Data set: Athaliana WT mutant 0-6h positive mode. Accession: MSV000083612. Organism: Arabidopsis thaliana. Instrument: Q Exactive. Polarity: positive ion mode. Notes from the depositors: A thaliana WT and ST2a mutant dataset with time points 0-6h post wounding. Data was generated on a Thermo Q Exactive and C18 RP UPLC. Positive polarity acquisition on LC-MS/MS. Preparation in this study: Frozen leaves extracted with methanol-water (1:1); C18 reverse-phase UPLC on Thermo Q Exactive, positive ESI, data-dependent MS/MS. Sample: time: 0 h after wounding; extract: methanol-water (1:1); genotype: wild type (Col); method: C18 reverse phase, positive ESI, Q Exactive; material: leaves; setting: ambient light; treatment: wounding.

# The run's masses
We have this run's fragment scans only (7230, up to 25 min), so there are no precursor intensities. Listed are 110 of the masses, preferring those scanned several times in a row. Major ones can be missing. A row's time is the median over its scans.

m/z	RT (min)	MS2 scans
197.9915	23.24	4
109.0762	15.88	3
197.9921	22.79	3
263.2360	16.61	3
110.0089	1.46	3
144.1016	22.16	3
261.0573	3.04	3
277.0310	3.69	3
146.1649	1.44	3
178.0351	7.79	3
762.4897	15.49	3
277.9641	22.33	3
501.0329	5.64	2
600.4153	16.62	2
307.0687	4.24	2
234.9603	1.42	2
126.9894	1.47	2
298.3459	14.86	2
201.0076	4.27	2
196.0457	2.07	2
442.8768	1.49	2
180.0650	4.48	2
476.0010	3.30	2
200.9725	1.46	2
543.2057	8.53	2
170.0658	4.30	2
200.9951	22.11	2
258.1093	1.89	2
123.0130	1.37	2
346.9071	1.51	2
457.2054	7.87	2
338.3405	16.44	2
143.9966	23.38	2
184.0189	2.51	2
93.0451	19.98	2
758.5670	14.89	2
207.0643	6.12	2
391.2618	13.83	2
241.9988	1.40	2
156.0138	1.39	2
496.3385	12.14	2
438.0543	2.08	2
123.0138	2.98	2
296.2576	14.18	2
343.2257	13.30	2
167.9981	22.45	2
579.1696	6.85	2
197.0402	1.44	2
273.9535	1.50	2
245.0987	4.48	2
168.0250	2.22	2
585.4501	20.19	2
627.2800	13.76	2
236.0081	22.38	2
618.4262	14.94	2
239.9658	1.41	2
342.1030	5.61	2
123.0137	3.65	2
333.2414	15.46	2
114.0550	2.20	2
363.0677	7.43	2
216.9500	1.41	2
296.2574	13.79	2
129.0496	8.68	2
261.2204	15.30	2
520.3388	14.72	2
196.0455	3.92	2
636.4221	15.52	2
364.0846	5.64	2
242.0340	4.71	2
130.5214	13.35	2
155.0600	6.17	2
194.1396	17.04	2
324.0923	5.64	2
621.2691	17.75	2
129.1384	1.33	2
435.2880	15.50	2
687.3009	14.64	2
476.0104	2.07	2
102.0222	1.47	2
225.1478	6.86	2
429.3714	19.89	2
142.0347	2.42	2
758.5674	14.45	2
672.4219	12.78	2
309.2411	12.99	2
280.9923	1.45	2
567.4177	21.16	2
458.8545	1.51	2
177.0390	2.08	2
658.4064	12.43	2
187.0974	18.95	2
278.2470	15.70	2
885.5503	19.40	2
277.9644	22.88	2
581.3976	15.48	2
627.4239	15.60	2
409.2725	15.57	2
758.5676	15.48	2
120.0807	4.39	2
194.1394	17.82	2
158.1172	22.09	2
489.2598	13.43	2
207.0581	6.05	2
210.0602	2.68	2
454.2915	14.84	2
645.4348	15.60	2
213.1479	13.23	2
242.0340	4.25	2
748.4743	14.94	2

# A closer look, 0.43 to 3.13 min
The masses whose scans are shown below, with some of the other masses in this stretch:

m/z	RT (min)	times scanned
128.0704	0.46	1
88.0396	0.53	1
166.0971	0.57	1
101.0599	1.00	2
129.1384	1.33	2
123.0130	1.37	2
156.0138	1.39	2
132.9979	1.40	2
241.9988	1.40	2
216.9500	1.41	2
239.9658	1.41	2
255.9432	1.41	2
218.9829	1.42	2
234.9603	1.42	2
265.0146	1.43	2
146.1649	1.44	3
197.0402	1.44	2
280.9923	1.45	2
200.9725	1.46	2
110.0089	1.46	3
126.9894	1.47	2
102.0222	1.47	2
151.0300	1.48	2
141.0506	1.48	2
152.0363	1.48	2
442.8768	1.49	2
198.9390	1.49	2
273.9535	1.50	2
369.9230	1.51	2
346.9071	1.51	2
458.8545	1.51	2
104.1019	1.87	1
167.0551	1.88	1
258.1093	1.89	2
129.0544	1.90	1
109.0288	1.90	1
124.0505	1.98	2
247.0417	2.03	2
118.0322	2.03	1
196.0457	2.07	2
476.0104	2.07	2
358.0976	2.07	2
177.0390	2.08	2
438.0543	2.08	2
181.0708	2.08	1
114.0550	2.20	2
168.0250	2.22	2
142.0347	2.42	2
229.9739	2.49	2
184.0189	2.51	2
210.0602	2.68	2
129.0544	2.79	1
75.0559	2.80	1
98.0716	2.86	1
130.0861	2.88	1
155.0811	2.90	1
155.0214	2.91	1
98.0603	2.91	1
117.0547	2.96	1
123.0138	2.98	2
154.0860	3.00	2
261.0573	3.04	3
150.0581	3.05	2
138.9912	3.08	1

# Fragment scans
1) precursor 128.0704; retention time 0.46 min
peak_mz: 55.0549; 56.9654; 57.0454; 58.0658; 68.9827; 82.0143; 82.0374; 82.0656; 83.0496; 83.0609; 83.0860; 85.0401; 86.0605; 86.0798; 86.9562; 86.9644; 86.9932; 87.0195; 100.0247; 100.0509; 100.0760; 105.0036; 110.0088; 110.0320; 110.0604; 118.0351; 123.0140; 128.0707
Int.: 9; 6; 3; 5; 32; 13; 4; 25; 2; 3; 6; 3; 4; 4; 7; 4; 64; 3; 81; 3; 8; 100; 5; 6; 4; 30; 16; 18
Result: Ion formula probably C6H10NO2+. Some main peaks are unassigned, so the spectrum may be mixed.

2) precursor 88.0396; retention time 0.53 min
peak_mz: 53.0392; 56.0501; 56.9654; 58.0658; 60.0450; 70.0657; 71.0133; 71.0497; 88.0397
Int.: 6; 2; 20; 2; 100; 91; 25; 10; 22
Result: Likely formula C3H5NO2 ([M+H]+, ion C3H6NO2+).
Chance of each structure for C3H5NO2 [M+H]+: Dehydroalanine, C=C(N)C(=O)O, p=14%; 2-Oxazolidinone, O=C1NCCO1, p=14%; Pyruvamide, CC(=O)C(N)=O, p=12%; 2-iminiopropanoate, CC(=N)C(=O)O, p=6%; 3-hydroxy-3-methylaziridin-2-one, CC1(O)NC1=O, p=3%; other, p=51%
Peaks: 88.0397 C3H6NO2+ precursor; 71.0133 C3H3O2+ loss of NH3; 60.0450 C2H6NO+ loss of CO

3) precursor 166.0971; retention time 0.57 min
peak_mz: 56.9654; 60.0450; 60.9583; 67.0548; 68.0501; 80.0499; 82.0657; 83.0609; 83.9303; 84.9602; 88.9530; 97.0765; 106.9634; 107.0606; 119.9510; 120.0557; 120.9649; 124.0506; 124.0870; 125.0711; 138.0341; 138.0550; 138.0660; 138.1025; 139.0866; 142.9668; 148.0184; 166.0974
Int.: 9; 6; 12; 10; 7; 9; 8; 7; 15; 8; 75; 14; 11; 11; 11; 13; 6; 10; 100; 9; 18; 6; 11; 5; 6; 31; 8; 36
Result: Likely formula C8H11N3O ([M+H]+, ion C8H12N3O+).

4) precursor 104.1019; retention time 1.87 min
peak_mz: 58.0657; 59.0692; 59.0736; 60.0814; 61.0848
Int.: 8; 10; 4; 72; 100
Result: Not annotated.

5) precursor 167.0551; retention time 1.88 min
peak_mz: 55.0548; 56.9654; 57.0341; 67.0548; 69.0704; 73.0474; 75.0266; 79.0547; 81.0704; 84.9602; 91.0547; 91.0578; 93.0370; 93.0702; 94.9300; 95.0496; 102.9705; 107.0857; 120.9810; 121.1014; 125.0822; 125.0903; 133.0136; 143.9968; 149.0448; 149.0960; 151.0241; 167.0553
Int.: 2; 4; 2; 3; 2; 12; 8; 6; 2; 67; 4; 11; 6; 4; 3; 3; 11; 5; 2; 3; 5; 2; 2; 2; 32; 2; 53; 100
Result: Ion formula probably C6H7N4O2+. The call may need more than this one scan.

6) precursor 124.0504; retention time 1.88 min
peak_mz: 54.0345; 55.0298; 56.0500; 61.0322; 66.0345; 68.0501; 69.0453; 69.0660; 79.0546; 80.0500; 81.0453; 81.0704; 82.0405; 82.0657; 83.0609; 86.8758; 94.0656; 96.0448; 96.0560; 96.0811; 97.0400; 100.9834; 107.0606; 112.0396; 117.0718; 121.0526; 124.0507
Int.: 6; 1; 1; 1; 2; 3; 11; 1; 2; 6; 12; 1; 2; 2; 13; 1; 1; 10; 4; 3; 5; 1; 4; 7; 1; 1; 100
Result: Ion formula probably C5H6N3O+. The call may need more than this one scan.

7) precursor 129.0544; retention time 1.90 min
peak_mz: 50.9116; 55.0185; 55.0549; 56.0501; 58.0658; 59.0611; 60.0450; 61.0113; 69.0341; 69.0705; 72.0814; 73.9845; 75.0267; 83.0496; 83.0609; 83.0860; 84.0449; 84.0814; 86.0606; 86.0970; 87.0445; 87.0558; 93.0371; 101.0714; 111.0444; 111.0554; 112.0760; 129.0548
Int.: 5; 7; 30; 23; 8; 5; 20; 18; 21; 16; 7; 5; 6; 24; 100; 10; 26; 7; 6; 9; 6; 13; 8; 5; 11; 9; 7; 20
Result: Likely formula C6H8O3 ([M+H]+, ion C6H9O3+). Some main peaks are unassigned, so the spectrum may be mixed.

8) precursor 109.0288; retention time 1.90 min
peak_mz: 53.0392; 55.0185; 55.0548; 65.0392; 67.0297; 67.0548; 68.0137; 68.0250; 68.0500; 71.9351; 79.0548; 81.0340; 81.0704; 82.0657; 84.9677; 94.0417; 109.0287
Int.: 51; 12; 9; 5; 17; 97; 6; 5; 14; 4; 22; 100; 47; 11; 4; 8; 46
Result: Mass differences fit CO to 81.0340. Small ions: 81.0340 C5H5O+, 68.0137 C3H2NO+, 67.0297 C3H3N2+, 55.0185 C3H3O+, 53.0392 C4H5+.

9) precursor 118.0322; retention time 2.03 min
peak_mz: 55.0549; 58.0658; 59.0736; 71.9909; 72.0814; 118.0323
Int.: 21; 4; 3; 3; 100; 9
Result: Small ions: 55.0549 C4H7+.

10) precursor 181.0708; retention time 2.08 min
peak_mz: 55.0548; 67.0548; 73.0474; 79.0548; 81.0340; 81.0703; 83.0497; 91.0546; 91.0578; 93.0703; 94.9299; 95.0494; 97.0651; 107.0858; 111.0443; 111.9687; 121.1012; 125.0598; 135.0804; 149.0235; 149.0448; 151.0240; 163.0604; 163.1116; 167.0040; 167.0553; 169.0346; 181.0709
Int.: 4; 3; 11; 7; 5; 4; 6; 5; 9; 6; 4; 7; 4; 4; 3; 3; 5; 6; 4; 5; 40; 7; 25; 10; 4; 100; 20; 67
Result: Reads as siloxane background ion.

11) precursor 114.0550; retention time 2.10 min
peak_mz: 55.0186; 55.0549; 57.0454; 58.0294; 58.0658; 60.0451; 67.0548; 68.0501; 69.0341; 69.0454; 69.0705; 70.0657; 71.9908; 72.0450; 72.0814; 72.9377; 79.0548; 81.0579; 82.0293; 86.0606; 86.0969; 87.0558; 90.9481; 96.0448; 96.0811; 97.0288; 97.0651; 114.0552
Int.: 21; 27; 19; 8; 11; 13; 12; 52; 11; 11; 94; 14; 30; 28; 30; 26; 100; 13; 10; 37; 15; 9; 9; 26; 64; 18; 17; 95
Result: Likely formula C5H7NO2 ([M+H]+, ion C5H8NO2+).

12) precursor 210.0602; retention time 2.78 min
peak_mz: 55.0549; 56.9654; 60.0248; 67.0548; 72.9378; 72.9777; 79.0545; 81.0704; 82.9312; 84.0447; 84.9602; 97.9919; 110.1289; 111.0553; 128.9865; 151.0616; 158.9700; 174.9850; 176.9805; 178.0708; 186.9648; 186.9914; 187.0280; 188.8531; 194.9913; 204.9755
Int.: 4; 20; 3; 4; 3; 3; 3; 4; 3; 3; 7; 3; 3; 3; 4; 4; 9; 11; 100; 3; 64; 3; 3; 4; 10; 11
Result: The ion is C6H12NO7+. Some main peaks are unassigned, so the spectrum may be mixed.

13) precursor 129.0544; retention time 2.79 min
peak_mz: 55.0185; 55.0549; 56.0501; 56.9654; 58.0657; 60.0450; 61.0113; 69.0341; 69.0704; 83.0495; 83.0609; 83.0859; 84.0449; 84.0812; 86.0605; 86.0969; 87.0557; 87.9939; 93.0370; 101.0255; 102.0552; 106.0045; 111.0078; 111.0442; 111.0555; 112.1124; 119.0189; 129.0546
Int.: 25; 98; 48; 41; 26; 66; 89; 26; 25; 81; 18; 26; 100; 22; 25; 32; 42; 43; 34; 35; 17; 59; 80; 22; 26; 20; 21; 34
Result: Mass differences fit H2O to 111.0442, CH2O2 to 83.0495, C2H4O2 to 69.0341, C2H2O3 to 55.0549. Small ions: 111.0442 C6H7O2+, 87.0557 C3H7N2O+, 84.0449 C4H6NO+, 83.0609 C4H7N2+, 83.0495 C5H7O+, 69.0704 C5H9+, 69.0341 C4H5O+, 60.0450 C2H6NO+, 56.0501 C3H6N+, 55.0549 C4H7+, 55.0185 C3H3O+.

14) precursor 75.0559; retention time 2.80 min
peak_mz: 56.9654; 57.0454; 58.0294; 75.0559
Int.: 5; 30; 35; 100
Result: Ion formula probably C2H7N2O+.
Chance of each structure for C2H6N2O [M+H]+: Acethydrazide, CC(=O)NN, p=11%; 1-hydroxyaziridin-2-amine, NC1CN1O, p=11%; Methylurea, CNC(N)=O, p=6%; 3-aminoaziridin-2-ol, NC1NC1O, p=6%; other, p=66%
Peaks: 75.0559 C2H7N2O+ precursor; 58.0294 C2H4NO+ loss of NH3; 57.0454 C2H5N2+ loss of H2O

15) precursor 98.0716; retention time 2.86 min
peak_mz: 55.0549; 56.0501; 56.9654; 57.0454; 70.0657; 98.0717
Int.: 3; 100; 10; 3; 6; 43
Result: Likely formula C4H7N3 ([M+H]+, ion C4H8N3+).
Peaks: 98.0717 C4H8N3+ precursor; 56.0501 C3H6N+ loss of CH2N2

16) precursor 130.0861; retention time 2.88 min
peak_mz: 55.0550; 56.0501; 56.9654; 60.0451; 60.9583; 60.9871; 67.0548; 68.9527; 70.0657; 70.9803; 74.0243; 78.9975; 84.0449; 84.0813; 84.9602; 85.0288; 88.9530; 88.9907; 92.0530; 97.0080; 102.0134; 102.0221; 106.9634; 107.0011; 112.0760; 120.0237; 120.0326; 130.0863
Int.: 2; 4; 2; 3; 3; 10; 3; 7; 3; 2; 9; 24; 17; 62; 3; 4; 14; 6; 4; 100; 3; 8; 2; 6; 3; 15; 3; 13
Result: The ion is C6H12NO2+. Some main peaks are unassigned, so the spectrum may be mixed.

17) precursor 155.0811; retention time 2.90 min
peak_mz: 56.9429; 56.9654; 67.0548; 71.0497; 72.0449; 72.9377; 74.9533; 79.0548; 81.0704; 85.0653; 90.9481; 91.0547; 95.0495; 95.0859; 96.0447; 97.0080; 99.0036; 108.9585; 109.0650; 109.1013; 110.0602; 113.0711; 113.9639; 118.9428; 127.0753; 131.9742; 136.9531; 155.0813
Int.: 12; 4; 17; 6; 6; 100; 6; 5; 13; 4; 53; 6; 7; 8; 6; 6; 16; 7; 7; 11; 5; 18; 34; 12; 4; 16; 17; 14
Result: Ion formula probably C7H11N2O2+. The call may need more than this one scan. Some main peaks are unassigned, so the spectrum may be mixed.

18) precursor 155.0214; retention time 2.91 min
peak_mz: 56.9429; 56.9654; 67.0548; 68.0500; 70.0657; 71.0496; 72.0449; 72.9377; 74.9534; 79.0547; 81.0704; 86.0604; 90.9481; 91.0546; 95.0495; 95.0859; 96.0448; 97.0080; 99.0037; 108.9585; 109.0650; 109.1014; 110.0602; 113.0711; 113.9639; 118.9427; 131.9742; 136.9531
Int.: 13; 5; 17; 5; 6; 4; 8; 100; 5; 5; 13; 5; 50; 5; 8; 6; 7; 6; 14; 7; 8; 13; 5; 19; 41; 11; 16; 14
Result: Small ions: 72.0449 C3H6NO+.

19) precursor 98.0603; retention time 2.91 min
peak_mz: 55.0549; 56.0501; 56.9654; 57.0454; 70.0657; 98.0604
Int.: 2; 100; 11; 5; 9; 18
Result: Likely formula C5H7NO ([M+H]+, ion C5H8NO+).
Chance of each structure for C5H7NO [M+H]+: 3,5-dimethyl-1,2-oxazole, Cc1cc(C)on1, p=8%; 2,5-Dimethyloxazole, Cc1cnc(C)o1, p=5%; 2,4-Dimethyloxazole, Cc1coc(C)n1, p=4%; 1-azabicyclo[2.2.0]hexan-3-one, O=C1CN2CCC12, p=3%; other, p=80%
Peaks: 98.0604 C5H8NO+ precursor; 70.0657 C4H8N+ loss of CO; 56.0501 C3H6N+ loss of C2H2O

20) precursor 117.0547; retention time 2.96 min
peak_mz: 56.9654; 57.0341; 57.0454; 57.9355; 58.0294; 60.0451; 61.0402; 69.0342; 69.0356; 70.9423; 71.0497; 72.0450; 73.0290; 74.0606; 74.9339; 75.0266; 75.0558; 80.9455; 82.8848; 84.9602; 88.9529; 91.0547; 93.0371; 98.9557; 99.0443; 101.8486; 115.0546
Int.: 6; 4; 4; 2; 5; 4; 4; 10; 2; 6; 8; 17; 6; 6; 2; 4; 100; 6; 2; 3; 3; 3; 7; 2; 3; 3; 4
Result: Ion formula probably C5H9O3+. Some main peaks are unassigned, so the spectrum may be mixed.

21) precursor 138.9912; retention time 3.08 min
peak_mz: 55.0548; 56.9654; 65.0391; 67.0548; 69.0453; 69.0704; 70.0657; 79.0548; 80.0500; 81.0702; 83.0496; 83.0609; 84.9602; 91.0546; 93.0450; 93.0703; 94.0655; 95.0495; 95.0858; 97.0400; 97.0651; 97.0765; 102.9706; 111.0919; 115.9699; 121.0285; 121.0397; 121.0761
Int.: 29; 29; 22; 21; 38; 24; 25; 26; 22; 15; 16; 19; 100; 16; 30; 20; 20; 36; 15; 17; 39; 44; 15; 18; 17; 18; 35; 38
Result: Mass differences fit 2 H2O to 102.9706, 3 H2O to 84.9602.

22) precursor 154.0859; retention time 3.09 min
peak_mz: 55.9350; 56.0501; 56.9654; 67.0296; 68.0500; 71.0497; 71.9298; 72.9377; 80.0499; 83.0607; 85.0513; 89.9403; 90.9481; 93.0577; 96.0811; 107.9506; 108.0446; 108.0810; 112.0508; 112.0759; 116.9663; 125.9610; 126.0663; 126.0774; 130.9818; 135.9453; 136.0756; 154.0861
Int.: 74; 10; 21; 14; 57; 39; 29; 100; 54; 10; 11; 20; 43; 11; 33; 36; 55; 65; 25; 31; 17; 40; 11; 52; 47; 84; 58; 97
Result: Likely formula C8H11NO2 ([M+H]+, ion C8H12NO2+).

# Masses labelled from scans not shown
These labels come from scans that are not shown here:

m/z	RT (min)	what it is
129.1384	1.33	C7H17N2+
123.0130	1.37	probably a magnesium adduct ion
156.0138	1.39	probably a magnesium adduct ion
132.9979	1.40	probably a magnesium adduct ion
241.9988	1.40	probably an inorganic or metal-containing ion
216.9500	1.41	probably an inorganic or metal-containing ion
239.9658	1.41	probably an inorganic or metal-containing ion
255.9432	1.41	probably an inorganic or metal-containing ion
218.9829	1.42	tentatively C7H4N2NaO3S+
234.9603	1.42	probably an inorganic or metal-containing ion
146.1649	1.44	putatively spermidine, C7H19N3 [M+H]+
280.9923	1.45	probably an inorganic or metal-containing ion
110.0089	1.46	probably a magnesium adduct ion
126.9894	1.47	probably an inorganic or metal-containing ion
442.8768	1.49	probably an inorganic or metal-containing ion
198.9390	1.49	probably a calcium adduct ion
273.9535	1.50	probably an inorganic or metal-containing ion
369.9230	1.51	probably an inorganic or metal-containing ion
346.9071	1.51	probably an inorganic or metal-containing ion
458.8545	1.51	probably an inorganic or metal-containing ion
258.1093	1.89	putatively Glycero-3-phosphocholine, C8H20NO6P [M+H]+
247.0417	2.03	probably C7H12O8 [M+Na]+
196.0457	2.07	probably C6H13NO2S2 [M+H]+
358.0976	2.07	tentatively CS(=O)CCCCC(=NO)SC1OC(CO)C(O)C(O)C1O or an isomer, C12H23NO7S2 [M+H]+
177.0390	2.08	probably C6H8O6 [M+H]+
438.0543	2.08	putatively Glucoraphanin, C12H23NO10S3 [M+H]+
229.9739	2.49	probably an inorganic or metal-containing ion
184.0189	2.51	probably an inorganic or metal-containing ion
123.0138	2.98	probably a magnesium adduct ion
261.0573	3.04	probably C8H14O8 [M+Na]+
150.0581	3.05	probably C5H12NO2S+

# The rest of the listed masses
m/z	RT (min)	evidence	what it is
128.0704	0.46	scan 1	tentatively C6H10NO2+ (the spectrum may be mixed)
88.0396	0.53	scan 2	probably C3H5NO2 [M+H]+
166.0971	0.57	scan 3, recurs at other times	probably C8H11N3O [M+H]+ (perhaps background, or a peak's tail)
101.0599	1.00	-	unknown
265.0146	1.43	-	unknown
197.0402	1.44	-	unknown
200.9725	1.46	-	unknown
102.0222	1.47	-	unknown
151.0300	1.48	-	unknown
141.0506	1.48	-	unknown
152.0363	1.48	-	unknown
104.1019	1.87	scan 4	unknown
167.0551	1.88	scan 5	tentatively C6H7N4O2+
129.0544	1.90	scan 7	probably C6H8O3 [M+H]+ (the spectrum may be mixed)
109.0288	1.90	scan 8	unknown
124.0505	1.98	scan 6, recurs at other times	tentatively C5H6N3O+ (perhaps background, or a peak's tail)
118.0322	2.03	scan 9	unknown
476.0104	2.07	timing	probably [M+K]+ of the molecule that gives 438.0543 (putatively Glucoraphanin)
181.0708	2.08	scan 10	probably a siloxane background ion
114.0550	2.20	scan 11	probably C5H7NO2 [M+H]+
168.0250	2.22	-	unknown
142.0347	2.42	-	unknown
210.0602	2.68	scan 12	probably C6H12NO7+ (the spectrum may be mixed)
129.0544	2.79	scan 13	unknown
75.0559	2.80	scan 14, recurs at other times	tentatively C2H7N2O+ (perhaps background, or a peak's tail)
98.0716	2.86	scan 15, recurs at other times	probably C4H7N3 [M+H]+ (perhaps background, or a peak's tail)
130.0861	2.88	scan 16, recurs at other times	probably C6H12NO2+ (the spectrum may be mixed) (perhaps background, or a peak's tail)
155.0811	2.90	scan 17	tentatively C7H11N2O2+ (the spectrum may be mixed)
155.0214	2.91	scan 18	unknown
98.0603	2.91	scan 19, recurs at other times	probably C5H7NO [M+H]+ (perhaps background, or a peak's tail)
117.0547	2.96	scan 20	tentatively C5H9O3+ (the spectrum may be mixed)
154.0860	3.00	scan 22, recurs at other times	probably C8H11NO2 [M+H]+ (perhaps background, or a peak's tail)
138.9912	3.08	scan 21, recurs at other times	unknown (perhaps background, or a peak's tail)

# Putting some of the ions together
- At 2.08 min, 2 masses probably come from one molecule, putatively Glucoraphanin (C12H23NO10S3): 438.0543 [M+H]+ and 476.0104 [M+K]+.